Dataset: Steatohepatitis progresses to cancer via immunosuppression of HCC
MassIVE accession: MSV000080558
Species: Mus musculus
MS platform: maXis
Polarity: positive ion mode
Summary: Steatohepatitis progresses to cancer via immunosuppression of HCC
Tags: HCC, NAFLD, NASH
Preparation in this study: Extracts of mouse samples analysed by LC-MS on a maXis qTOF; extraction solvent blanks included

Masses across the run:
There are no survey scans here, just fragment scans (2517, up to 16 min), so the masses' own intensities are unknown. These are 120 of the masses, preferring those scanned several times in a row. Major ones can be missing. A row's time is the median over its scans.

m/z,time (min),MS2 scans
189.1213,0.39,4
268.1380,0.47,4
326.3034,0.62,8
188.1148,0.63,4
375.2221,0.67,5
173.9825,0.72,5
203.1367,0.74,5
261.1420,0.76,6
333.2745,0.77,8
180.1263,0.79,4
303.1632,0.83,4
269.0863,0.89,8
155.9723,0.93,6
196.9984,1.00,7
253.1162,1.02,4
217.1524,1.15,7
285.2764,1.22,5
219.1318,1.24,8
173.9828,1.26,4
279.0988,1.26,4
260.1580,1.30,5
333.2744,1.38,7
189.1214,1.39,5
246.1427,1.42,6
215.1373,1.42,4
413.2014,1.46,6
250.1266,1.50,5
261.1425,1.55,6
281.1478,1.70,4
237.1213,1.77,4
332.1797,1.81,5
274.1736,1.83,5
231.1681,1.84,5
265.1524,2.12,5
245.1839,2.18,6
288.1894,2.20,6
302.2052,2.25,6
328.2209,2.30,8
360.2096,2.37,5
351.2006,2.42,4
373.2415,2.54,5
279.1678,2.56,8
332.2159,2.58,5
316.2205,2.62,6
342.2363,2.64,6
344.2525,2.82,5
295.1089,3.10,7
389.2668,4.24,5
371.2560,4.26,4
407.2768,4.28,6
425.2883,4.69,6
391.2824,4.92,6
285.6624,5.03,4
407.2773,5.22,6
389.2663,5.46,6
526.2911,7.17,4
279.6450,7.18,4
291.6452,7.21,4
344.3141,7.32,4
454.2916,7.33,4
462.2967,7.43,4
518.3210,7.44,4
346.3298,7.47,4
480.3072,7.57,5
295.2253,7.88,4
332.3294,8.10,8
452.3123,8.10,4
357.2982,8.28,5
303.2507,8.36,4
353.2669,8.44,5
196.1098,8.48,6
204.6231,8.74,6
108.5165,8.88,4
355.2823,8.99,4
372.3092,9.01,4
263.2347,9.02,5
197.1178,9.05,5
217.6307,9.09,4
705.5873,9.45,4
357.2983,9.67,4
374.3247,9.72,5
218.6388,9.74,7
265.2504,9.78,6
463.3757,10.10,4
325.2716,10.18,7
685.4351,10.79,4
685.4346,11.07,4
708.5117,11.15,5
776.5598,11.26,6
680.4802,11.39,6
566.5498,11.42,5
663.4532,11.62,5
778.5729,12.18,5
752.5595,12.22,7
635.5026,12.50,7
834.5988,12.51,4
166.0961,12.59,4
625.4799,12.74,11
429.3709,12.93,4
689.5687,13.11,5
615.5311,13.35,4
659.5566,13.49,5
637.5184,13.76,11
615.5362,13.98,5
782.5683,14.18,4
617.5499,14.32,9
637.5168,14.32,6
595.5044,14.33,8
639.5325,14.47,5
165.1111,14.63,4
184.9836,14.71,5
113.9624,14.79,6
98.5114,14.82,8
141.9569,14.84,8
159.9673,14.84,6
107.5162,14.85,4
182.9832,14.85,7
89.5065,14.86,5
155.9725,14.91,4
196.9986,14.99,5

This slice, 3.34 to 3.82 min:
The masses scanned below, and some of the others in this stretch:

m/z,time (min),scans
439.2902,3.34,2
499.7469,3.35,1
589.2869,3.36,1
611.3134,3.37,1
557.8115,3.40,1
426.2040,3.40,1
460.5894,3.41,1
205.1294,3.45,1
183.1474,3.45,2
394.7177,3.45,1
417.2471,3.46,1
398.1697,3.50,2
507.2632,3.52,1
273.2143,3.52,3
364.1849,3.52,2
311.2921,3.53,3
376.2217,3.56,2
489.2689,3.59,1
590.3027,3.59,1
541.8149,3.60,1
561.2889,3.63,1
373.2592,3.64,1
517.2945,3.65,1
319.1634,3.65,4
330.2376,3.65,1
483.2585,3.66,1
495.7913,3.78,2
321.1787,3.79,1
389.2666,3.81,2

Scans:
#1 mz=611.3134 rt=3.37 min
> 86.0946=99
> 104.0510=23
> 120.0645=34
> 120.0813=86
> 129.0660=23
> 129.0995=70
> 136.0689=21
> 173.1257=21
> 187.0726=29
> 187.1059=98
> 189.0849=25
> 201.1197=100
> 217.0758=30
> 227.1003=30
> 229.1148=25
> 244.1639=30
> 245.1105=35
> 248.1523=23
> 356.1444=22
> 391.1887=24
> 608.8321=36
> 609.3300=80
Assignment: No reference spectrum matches. No confident formula. Small ions: 120.0645 C4H10NO3+, 86.0946 C5H12N+. Often a marker: 86.0946 (leucine or isoleucine immonium); isomers are possible.

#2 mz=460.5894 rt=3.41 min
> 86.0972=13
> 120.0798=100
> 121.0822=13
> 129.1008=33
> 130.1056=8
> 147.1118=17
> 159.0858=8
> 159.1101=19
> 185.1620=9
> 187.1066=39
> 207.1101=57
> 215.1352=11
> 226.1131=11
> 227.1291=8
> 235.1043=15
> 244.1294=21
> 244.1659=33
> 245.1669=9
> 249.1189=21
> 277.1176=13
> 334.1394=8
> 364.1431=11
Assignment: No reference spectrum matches. No confident formula. Small ions: 86.0972 C5H12N+.

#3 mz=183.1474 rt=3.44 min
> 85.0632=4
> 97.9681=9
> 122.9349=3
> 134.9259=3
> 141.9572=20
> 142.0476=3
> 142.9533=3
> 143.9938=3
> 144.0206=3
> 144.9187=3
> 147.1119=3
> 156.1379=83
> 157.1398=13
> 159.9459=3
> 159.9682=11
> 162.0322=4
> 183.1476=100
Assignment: Ion C10H19N2O+, likely [M+H]+ of C10H18N2O; structure open. A better scan would help confirm this. (p = 0.86).
Peak formulas, by exact mass: 85.0632 = C5H9O+ | 156.1379 = C9H18NO+ | 183.1476 = C10H19N2O+ precursor

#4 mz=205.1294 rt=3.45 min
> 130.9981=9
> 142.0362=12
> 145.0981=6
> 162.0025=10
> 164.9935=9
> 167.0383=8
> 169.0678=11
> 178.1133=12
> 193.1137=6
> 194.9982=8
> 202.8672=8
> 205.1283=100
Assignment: Elutes with scan 3, and the two masses fit one molecule, C10H18N2O, as [M+H]+ there and [M+Na]+ here. So this ion is probably C10H18N2NaO+.

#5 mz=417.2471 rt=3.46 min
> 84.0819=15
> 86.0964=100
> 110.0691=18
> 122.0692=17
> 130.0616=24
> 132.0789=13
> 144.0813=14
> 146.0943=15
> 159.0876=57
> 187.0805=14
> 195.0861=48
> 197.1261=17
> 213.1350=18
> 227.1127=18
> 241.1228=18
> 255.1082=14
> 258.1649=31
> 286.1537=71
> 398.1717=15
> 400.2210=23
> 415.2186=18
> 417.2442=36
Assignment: Tentative composition C22H33N4O4+. A better scan would help confirm this. (p = 0.80).
Chance of each structure for C22H32N4O4 [M+H]+: CC(C)CC(NC(=O)C(NC(=O)C(N)Cc1c[nH]c2ccccc12)C(C)C)C(=O)O (0.10) | CCC(C)C(NC(=O)C(Cc1c[nH]c2ccccc12)NC(=O)C(N)C(C)C)C(=O)O (0.08) | CCC(C)C(NC(=O)C(NC(=O)C(N)Cc1c[nH]c2ccccc12)C(C)C)C(=O)O (0.05) | CC(C)CC(NC(=O)C(Cc1c[nH]c2ccccc12)NC(=O)C(N)C(C)C)C(=O)O (0.04) | not listed (0.73)
Peak formulas, by exact mass: 86.0964 = C5H12N+ | 110.0691 = C5H8N3+ | 122.0692 = C6H8N3+ | 132.0789 = C9H10N+ | 146.0943 = C10H12N+ | 187.0805 = C6H11N4O3+ | 195.0861 = C8H11N4O2+ | 197.1261 = C10H17N2O2+ | 213.1350 = C14H17N2+ | 227.1127 = C9H15N4O3+ | 400.2210 = C22H30N3O4+ | 417.2442 = C22H33N4O4+ precursor

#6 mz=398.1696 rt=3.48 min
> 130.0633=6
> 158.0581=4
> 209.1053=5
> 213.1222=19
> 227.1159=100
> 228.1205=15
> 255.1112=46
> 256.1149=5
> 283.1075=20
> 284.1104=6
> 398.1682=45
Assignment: Ion C21H24N3O5+, likely [M+H]+ of C21H23N3O5; structure open. (p = 0.84).
Chance of each structure for C21H23N3O5 [M+H]+: O=C(Cc1c[nH]c2ccccc12)C(=O)N1CCCC1C(=O)N1CCCC1C(=O)O (in silico) (0.21) | not listed (0.79)
Peak formulas, by exact mass: 130.0633 = C9H8N+ | 158.0581 = C10H8NO+ | 209.1053 = C14H13N2+ | 213.1222 = C10H17N2O3+ | 227.1159 = C14H15N2O+ | 255.1112 = C15H15N2O2+ | 398.1682 = C21H24N3O5+ precursor

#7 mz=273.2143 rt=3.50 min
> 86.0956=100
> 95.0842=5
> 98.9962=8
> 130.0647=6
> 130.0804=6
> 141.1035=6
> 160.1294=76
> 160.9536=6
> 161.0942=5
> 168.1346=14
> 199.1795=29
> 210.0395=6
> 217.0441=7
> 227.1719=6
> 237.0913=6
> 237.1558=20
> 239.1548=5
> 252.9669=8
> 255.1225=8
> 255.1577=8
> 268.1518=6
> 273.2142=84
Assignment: Ion C14H29N2O3+, likely [M+H]+ of C14H28N2O3; structure open. (p = 0.71). Likely class: Carboxylic acids and derivatives. A better scan would help confirm this.
Peak formulas, by exact mass: 86.0956 = C5H12N+ | 95.0842 = C7H11+ | 130.0647 = C9H8N+ | 199.1795 = C11H23N2O+ | 227.1719 = C12H23N2O2+ | 273.2142 = C14H29N2O3+ precursor

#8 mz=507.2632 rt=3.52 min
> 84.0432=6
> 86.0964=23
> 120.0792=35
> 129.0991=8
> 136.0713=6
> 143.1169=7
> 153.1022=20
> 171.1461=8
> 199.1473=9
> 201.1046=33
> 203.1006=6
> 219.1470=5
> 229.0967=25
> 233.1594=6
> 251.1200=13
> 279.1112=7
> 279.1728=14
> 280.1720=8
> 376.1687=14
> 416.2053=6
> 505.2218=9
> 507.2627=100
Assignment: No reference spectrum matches. No confident formula. Small ions: 153.1022 C8H13N2O+, 86.0964 C5H12N+. Often a marker: 86.0964 (leucine or isoleucine immonium); isomers are possible.

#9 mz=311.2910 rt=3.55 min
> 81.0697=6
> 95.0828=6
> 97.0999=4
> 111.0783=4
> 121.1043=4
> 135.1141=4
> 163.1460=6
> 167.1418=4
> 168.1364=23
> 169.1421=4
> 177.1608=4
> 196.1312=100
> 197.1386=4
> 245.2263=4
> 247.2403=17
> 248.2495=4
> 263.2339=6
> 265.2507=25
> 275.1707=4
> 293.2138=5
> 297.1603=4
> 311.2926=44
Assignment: Tentative composition C20H39O2+. A better scan would help confirm this. Much of the strong signal is not assigned to this ion.

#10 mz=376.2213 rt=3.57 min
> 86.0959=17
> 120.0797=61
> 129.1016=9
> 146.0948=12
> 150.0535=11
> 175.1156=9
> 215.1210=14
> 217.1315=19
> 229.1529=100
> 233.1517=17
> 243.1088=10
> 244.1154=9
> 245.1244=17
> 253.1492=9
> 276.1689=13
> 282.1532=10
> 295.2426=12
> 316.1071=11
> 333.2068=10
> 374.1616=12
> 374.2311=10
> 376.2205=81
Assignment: Tentative composition C20H30N3O4+. (p = 0.69).
Chance of each structure for C20H29N3O4 [M+H]+: Phe-Pro-Ile, CCC(C)C(NC(=O)C1CCCN1C(=O)C(N)Cc1ccccc1)C(=O)O (0.39) | CC(C)C(NC(=O)C1CCN(C(=O)C(N)Cc2ccccc2)CC1)C(=O)O (0.09) | not listed (0.52)
Peak formulas, by exact mass: 86.0959 = C5H12N+ | 120.0797 = C8H10N+ | 129.1016 = C6H13N2O+ | 146.0948 = C10H12N+ | 150.0535 = C8H8NO2+ | 217.1315 = C13H17N2O+ | 229.1529 = C11H21N2O3+ | 233.1517 = C15H21O2+ | 243.1088 = C14H15N2O2+ | 245.1244 = C14H17N2O2+ | 276.1689 = C15H22N3O2+ | 376.2205 = C20H30N3O4+ precursor

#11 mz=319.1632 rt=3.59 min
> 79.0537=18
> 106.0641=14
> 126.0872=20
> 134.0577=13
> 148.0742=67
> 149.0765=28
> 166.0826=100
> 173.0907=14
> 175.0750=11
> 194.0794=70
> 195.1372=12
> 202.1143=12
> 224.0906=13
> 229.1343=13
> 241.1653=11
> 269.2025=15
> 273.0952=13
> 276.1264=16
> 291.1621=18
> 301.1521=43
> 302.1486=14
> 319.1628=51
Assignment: Tentative composition C17H23N2O4+. A better scan would help confirm this.

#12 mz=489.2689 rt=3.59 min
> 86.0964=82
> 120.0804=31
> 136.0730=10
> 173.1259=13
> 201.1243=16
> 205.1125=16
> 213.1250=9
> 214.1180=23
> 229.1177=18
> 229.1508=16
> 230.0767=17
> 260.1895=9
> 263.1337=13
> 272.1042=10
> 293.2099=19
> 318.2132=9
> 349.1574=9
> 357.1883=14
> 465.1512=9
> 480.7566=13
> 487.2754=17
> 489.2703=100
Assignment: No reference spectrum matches. No confident formula. Small ions: 120.0804 C8H10N+, 86.0964 C5H12N+. Often a marker: 120.0804 (phenylalanine immonium), 86.0964 (leucine or isoleucine immonium); isomers are possible.

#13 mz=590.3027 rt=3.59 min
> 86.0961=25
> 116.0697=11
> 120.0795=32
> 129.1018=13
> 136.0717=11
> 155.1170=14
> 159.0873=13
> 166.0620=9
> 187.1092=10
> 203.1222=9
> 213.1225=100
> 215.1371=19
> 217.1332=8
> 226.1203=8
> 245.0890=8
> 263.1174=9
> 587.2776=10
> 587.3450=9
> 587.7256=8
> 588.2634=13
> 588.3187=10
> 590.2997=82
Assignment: Ion C29H44N5O6S+, likely [M+H]+ of C29H43N5O6S; structure open. A better scan would help confirm this. (p = 0.82).
Chance of each structure for C29H43N5O6S [M+H]+: CSCCC(NC(=O)C(N)C(C)C)C(=O)NC(Cc1ccccc1)C(=O)N1CCCC1C(=O)N1CCCC1C(=O)O (in silico) (0.16) | not listed (0.84)
Peak formulas, by exact mass: 86.0961 = C5H12N+ | 116.0697 = C5H10NO2+ | 120.0795 = C8H10N+ | 129.1018 = C6H13N2O+ | 155.1170 = C8H15N2O+ | 159.0873 = C5H11N4O2+ | 187.1092 = C13H15O+ | 213.1225 = C10H17N2O3+ | 215.1371 = C10H19N2O3+ | 590.2997 = C29H44N5O6S+ precursor

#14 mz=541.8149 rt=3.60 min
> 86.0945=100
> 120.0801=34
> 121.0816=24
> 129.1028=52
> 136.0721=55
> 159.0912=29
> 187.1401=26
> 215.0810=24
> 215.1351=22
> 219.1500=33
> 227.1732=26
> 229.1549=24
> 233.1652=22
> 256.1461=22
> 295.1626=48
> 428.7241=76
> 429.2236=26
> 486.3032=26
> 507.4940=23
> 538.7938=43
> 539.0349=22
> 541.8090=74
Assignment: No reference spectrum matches. No confident formula. Small ions: 129.1028 C6H13N2O+, 120.0801 C8H10N+, 86.0945 C5H12N+. Often a marker: 120.0801 (phenylalanine immonium), 86.0945 (leucine or isoleucine immonium); isomers are possible.

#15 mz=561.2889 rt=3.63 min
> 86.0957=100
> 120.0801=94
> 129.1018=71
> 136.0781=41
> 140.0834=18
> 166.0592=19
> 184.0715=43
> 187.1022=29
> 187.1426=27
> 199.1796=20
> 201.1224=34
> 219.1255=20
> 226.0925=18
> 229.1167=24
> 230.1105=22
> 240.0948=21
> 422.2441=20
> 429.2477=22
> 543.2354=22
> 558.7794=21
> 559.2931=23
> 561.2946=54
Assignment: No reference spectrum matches. No confident formula. Precursor loses C5H8O4 to 429.2477. Small ions: 120.0801 C8H10N+, 86.0957 C5H12N+. Often a marker: 120.0801 (phenylalanine immonium); isomers are possible.

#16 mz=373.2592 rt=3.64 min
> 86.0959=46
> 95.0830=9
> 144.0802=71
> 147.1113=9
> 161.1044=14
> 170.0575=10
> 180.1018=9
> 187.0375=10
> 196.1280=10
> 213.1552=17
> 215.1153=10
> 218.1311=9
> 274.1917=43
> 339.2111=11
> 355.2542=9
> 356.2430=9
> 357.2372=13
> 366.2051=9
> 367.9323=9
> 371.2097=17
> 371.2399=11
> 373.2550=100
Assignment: Ion C21H33N4O2+, likely [M+H]+ of C21H32N4O2; structure open. (p = 0.87). Likely class: Carboxylic acids and derivatives. A better scan would help confirm this.
Peak formulas, by exact mass: 86.0959 = C5H12N+ | 95.0830 = C7H11+ | 144.0802 = C10H10N+ | 147.1113 = C6H15N2O2+ | 161.1044 = C10H13N2+ | 170.0575 = C11H8NO+ | 180.1018 = C10H14NO2+ | 215.1153 = C13H15N2O+ | 274.1917 = C16H24N3O+ | 373.2550 = C21H33N4O2+ precursor

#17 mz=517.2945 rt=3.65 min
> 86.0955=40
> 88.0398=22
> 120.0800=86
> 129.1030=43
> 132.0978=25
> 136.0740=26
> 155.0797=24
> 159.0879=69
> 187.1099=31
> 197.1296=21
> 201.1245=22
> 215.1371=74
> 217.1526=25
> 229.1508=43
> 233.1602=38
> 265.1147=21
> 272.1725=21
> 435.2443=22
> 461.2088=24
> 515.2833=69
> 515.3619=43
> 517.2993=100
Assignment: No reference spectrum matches. No confident formula. Small ions: 120.0800 C8H10N+, 88.0398 C3H6NO2+, 86.0955 C5H12N+. Often a marker: 120.0800 (phenylalanine immonium), 86.0955 (leucine or isoleucine immonium); isomers are possible.

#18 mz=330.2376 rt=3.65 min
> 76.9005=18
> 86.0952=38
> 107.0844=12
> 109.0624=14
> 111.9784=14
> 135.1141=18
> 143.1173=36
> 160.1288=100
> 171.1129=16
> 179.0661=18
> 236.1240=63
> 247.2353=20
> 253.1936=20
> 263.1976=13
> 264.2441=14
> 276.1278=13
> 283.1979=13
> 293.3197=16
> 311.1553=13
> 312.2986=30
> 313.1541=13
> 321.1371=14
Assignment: Tentative composition C16H32N3O4+. A better scan would help confirm this.

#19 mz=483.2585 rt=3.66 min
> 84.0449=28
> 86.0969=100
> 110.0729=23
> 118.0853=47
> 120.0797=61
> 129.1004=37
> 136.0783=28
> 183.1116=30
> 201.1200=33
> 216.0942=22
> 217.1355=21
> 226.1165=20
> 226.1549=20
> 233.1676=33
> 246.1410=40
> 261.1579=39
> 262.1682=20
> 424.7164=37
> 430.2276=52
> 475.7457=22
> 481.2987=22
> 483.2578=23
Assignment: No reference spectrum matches. No confident formula. Small ions: 118.0853 C5H12NO2+, 86.0969 C5H12N+, 84.0449 C4H6NO+. Often a marker: 86.0969 (leucine or isoleucine immonium), 84.0449 (glutamate or glutamine fragment); isomers are possible.

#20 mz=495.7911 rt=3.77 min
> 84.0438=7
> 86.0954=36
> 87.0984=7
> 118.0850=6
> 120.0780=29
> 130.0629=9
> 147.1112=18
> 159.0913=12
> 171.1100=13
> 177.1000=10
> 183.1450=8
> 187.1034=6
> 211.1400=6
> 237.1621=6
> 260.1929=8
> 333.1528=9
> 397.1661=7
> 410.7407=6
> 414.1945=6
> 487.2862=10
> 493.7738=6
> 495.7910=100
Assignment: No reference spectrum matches. No confident formula. Small ions: 118.0850 C5H12NO2+, 86.0954 C5H12N+. Often a marker: 86.0954 (leucine or isoleucine immonium); isomers are possible.

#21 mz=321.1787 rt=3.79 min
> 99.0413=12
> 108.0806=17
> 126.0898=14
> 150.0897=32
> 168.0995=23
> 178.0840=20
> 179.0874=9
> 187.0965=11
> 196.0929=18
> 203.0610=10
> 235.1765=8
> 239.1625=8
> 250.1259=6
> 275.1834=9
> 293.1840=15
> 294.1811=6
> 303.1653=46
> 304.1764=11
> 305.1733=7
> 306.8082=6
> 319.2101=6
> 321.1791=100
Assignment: Composition C17H25N2O4+; not identified further. A better scan would help confirm this. (p = 0.91).
Peak formulas, by exact mass: 108.0806 = C7H10N+ | 126.0898 = C7H12NO+ | 150.0897 = C9H12NO+ | 168.0995 = C9H14NO2+ | 178.0840 = C10H12NO2+ | 187.0965 = C9H15O4+ | 235.1765 = C14H23N2O+ | 239.1625 = C14H23O3+ | 293.1840 = C16H25N2O3+ | 303.1653 = C17H23N2O3+ | 321.1791 = C17H25N2O4+ precursor

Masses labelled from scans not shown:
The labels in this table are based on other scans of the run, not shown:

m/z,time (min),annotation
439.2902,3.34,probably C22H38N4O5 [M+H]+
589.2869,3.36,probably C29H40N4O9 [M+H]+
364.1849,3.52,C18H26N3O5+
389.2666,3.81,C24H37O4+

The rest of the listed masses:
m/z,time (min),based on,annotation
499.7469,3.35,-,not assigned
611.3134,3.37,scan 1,not assigned
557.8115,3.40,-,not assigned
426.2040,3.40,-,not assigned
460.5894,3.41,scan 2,not assigned
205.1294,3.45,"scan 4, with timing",probably [M+Na]+ of the molecule that gives 183.1474 (C10H18N2O)
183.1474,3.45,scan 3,probably C10H18N2O [M+H]+
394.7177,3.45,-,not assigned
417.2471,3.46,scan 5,tentatively C22H33N4O4+
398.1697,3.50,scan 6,probably C21H23N3O5 [M+H]+
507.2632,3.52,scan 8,not assigned
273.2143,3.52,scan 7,probably C14H28N2O3 [M+H]+
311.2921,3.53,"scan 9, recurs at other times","tentatively C20H39O2+ (the spectrum may be mixed) (perhaps background, or a peak's tail)"
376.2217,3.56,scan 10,tentatively C20H30N3O4+
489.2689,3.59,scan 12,not assigned
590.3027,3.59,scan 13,probably C29H43N5O6S [M+H]+
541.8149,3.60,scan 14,not assigned
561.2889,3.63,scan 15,not assigned
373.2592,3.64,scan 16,probably C21H32N4O2 [M+H]+
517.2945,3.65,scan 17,not assigned
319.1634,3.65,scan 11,tentatively C17H23N2O4+
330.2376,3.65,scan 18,tentatively C16H32N3O4+
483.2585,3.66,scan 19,not assigned
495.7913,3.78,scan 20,not assigned
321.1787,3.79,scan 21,probably C17H25N2O4+

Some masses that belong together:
- At 3.45 min, 2 masses probably come from one molecule, C10H18N2O: 183.1474 [M+H]+ and 205.1294 [M+Na]+.